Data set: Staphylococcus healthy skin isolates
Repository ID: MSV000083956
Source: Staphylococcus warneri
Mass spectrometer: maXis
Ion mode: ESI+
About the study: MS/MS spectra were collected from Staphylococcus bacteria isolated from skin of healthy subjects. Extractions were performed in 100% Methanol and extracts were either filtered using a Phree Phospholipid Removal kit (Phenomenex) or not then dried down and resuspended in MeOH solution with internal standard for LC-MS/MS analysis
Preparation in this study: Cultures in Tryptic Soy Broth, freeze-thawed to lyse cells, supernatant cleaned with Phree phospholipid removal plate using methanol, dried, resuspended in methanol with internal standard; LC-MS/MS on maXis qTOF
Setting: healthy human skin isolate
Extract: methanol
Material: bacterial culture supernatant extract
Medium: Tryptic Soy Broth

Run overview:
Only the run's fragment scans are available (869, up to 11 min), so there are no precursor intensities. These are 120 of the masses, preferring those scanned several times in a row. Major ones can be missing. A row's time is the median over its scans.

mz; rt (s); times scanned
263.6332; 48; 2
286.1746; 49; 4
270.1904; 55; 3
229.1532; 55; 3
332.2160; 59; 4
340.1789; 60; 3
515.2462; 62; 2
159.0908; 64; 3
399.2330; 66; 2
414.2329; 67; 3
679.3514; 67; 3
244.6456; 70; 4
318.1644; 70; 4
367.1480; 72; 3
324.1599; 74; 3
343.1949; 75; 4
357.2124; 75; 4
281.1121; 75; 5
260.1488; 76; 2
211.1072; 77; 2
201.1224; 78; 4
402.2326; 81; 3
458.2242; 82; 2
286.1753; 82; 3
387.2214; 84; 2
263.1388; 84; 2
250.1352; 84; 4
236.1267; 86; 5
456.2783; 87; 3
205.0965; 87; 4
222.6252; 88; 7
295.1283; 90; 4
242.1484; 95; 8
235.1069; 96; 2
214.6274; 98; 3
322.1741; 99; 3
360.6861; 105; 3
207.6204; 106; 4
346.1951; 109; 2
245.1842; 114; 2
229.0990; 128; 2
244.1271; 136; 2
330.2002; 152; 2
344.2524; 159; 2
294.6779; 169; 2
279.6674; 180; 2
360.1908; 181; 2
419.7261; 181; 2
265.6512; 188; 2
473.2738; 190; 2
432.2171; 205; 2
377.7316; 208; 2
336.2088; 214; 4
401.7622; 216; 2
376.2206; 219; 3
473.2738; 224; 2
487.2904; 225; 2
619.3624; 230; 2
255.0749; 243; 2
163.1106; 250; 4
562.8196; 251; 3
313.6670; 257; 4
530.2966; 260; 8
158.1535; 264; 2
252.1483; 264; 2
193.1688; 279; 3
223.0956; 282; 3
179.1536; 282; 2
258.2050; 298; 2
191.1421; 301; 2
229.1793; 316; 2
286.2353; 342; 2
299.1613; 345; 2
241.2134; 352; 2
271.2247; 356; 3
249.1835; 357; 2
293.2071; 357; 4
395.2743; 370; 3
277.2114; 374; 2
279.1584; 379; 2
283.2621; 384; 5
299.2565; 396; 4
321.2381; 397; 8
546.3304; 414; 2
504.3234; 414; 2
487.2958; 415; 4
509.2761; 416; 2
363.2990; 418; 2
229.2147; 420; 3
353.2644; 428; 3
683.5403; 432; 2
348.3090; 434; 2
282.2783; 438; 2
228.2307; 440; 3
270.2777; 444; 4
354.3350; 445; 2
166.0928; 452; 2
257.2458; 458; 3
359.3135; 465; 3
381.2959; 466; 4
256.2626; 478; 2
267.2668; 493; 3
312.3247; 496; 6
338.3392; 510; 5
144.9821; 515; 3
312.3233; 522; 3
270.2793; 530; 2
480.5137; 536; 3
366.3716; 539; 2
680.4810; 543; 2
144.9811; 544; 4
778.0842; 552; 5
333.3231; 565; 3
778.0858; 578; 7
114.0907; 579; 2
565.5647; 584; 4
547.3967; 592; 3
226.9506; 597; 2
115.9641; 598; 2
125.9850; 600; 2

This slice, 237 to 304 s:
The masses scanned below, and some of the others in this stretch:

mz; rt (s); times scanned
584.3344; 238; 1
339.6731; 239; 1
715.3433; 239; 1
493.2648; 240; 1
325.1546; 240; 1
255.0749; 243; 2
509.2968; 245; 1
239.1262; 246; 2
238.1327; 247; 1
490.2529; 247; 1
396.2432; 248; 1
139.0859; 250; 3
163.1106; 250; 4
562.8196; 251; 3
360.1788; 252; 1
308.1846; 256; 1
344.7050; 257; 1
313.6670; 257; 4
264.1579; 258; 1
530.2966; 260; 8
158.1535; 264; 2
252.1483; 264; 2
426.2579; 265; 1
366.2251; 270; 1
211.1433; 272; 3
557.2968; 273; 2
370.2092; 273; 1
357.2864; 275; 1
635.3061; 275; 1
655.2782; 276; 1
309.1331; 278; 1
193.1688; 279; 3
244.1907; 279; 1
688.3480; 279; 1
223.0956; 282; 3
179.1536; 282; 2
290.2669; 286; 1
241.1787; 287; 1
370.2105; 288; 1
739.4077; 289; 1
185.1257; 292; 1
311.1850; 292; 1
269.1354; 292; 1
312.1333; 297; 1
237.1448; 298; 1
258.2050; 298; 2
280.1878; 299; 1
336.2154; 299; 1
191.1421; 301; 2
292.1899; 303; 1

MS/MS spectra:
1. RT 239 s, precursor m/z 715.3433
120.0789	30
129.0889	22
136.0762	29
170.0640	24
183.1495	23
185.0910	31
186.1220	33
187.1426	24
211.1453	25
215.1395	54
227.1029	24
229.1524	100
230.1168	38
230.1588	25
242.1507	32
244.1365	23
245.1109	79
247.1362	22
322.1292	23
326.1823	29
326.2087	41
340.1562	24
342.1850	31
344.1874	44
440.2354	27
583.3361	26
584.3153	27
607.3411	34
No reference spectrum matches. No formula scored well.

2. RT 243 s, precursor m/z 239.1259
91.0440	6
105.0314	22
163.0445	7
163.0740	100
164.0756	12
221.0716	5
Likely formula C13H18O4 ([M+H]+, ion C13H19O4+). Likely class: Benzene and substituted derivatives. A better scan would help confirm this.
Peak assignments:
  105.0314 C7H5O+
  163.0740 C10H11O2+
Candidates for C13H18O4 [M+H]+, with the chance of each:
  1-(2-hydroxypropoxy)propan-2-yl benzoate, CC(O)COCC(C)OC(=O)c1ccccc1, p=17%
  1-(1-hydroxypropan-2-yloxy)propan-2-yl benzoate, CC(CO)OCC(C)OC(=O)c1ccccc1, p=8%
  2-(2-hydroxypropoxy)propyl benzoate, CC(O)COC(C)COC(=O)c1ccccc1, p=8%
  3-(3-hydroxypropoxy)propyl benzoate, O=C(OCCCOCCCO)c1ccccc1, p=5%
  2-(1-hydroxypropan-2-yloxy)propyl benzoate, CC(CO)OC(C)COC(=O)c1ccccc1, p=4%
  other, p=58%

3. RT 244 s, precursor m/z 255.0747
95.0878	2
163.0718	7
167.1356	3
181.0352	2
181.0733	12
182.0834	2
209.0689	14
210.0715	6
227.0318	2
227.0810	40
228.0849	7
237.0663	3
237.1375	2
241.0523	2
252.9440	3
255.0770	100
Likely formula C14H10N2O3 ([M+H]+, ion C14H11N2O3+). A better scan would help confirm this.
Peak assignments:
  209.0689 C13H9N2O+
  227.0810 C13H11N2O2+
  237.0663 C14H9N2O2+
  255.0770 precursor
Candidates for C14H10N2O3 [M+H]+, with the chance of each:
  9H-Pyrido(3,4-b)indole-3-carboxylic acid, 1-acetyl-, CC(=O)c1nc(C(=O)O)cc2c1[nH]c1ccccc12, p=13%
  O=C(O)c1cc2c([nH]c3ccccc32)c(C=CO)n1 (in silico), p=4%
  5-methyl-4-oxo-1H-1,10-phenanthroline-2-carboxylic acid, Cc1cc2cccnc2c2[nH]c(C(=O)O)cc(=O)c12, p=3%
  other, p=80%

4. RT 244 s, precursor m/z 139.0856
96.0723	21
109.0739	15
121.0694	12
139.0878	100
The ion is C7H11N2O+. A better scan would help confirm this.

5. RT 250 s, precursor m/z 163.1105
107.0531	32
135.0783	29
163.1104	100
The ion is C11H15O+. A better scan would help confirm this.

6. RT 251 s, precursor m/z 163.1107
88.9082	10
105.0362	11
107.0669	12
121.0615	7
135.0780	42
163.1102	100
Tentative composition C11H15O+. A better scan would help confirm this.

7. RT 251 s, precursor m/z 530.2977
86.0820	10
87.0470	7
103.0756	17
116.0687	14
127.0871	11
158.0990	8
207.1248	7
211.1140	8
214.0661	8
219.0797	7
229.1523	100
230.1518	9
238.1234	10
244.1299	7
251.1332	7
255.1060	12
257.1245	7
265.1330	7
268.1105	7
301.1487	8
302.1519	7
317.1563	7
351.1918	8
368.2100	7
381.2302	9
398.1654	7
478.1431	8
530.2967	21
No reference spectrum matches. No formula scored well. Small ions: 116.0687 C5H10NO2+.

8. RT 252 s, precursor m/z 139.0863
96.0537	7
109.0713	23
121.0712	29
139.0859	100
Likely formula C7H10N2O ([M+H]+, ion C7H11N2O+).

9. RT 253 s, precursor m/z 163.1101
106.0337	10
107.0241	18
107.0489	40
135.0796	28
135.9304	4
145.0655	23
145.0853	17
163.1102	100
The ion is C11H15O+. A better scan would help confirm this.

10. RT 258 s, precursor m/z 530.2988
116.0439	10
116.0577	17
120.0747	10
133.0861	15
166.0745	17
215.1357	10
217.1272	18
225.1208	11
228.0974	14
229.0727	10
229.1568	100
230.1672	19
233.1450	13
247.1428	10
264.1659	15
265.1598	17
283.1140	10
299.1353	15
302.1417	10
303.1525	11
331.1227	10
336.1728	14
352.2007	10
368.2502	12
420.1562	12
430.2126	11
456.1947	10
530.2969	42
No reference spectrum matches. No formula scored well. Precursor loses C6H10O5 to 368.2502.

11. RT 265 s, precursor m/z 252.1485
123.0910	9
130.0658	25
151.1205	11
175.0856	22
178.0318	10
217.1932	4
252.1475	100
The ion is C16H18N3+. A better scan would help confirm this.

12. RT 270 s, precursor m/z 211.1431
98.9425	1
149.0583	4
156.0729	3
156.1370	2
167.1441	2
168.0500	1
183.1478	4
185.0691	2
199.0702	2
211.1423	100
Tentative composition C11H19N2O2+. A better scan would help confirm this.

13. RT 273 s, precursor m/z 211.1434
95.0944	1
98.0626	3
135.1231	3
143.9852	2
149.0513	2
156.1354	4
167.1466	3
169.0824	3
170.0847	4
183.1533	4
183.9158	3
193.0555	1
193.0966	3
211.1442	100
Tentative composition C11H19N2O2+. A better scan would help confirm this.

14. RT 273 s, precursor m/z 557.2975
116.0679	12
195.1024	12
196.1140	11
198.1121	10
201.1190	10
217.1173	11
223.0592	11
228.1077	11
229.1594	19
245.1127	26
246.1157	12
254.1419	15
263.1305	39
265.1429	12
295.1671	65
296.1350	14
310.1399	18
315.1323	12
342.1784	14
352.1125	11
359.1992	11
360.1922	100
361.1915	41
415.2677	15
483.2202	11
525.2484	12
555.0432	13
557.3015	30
Likely formula C29H40N4O7 ([M+H]+, ion C29H41N4O7+). A better scan would help confirm this.
Peak assignments:
  195.1024 C11H15O3+
  196.1140 C14H14N+
  198.1121 C10H16NO3+
  217.1173 C9H17N2O4+
  228.1077 C7H18NO7+
  229.1594 C16H21O+
  245.1127 C10H17N2O5+
  342.1784 C19H24N3O3+
  352.1125 C15H18N3O7+
  483.2202 C25H31N4O6+
  557.3015 precursor

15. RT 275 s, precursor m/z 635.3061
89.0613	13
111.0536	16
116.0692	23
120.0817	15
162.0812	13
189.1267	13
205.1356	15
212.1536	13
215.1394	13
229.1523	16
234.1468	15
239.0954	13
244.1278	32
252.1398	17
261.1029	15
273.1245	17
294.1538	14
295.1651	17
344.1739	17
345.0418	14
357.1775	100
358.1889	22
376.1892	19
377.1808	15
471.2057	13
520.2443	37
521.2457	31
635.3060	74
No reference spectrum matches. No formula scored well. Small ions: 116.0692 C5H10NO2+, 89.0613 C4H9O2+.

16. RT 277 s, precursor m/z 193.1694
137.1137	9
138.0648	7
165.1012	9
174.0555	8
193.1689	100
Tentative composition C12H21N2+. A better scan would help confirm this.

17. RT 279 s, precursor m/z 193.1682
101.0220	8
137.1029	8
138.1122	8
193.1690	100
Tentative composition C12H21N2+. A better scan would help confirm this.

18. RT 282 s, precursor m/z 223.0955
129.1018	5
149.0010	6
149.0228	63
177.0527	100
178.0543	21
[M+H]+ of C12H14O4, probably Diethyl phthalate, CCOC(=O)c1ccccc1C(=O)OCC. A better scan would help confirm this.
Peak assignments:
  149.0228 C8H5O3+
  177.0527 C10H9O3+
Candidates for C12H14O4 [M+H]+, with the chance of each:
  Diethyl phthalate, CCOC(=O)c1ccccc1C(=O)OCC, p=75%
  3,3-diethoxy-2-benzofuran-1-one, CCOC1(OCC)OC(=O)c2ccccc21, p=6%
  other, p=19%

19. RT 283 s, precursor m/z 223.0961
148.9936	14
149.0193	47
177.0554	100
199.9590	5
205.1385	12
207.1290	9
[M+H]+ of C12H14O4, probably Diethyl phthalate, CCOC(=O)c1ccccc1C(=O)OCC. A better scan would help confirm this.
Peak assignments:
  177.0554 C10H9O3+
Candidates for C12H14O4 [M+H]+, with the chance of each:
  Diethyl phthalate, CCOC(=O)c1ccccc1C(=O)OCC, p=71%
  3,3-diethoxy-2-benzofuran-1-one, CCOC1(OCC)OC(=O)c2ccccc21, p=5%
  other, p=24%

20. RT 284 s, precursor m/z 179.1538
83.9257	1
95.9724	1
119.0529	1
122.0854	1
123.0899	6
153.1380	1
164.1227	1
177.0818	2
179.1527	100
Likely formula C11H18N2 ([M+H]+, ion C11H19N2+).
Peak assignments:
  123.0899 C7H11N2+
  153.1380 C9H17N2+
  179.1527 precursor
Candidates for C11H18N2 [M+H]+, with the chance of each:
  Cc1cnc(C)c(CCC(C)C)n1, p=20%
  CC(C)Cc1cnc(C(C)C)cn1, p=6%
  1-butan-2-yl-5-methyl-2,4-dimethylidenepyrimidine, C=C1NC(=C)N(C(C)CC)C=C1C, p=3%
  other, p=71%

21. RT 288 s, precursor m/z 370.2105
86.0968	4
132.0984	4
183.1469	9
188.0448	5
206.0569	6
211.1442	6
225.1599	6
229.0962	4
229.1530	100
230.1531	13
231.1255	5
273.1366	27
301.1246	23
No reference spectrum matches. Ranked ion formulas (unconfirmed): C21H28N3O3+, score 0.23.

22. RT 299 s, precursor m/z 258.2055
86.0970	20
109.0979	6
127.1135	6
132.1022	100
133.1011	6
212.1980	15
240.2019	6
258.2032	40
Likely formula C14H27NO3 ([M+H]+, ion C14H28NO3+). A better scan would help confirm this.
Peak assignments:
  86.0970 C5H12N+
  127.1135 C8H15O+
  132.1022 C6H14NO2+
  133.1011 C10H13+
  258.2032 precursor

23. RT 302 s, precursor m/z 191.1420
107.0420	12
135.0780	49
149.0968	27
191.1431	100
The ion is C13H19O+. A better scan would help confirm this.

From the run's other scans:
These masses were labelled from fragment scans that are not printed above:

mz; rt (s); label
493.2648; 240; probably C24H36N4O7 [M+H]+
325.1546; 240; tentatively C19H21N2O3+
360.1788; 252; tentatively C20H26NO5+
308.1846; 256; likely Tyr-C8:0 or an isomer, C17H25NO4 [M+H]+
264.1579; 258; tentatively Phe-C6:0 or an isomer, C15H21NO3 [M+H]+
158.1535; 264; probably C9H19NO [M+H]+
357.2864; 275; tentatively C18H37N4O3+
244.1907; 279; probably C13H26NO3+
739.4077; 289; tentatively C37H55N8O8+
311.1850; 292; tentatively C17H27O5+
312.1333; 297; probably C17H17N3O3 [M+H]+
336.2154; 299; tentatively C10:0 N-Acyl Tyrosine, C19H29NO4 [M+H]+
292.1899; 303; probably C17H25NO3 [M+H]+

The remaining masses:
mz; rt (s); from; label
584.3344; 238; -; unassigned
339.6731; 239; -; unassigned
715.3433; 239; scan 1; unassigned
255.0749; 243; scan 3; probably C14H10N2O3 [M+H]+
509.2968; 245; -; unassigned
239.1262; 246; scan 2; probably C13H18O4 [M+H]+
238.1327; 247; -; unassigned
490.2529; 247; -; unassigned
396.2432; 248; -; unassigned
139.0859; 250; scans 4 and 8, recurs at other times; probably C7H10N2O [M+H]+ (perhaps background, or a peak's tail)
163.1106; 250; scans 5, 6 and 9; probably C11H15O+
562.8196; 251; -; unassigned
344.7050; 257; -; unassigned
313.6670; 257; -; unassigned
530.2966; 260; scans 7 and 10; unassigned
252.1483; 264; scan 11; probably C16H18N3+
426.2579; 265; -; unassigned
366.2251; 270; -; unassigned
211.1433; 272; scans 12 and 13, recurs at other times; tentatively C11H19N2O2+ (perhaps background, or a peak's tail)
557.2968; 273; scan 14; probably C29H40N4O7 [M+H]+
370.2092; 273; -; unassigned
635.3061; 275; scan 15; unassigned
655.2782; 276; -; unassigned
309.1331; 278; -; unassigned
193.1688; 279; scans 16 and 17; tentatively C12H21N2+
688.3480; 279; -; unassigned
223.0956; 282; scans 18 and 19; likely Diethyl phthalate, C12H14O4 [M+H]+, usually a lab contaminant
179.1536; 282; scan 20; probably C11H18N2 [M+H]+
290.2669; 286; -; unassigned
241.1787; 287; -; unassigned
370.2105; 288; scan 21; unassigned
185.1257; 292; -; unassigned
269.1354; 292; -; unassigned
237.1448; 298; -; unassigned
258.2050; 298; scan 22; probably C14H27NO3 [M+H]+
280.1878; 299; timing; probably [M+Na]+ of the molecule that gives 258.2050 (C14H27NO3)
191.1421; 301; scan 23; probably C13H19O+

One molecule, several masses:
- At 298 s, 2 masses probably come from one molecule, C14H27NO3: 258.2050 [M+H]+ and 280.1878 [M+Na]+.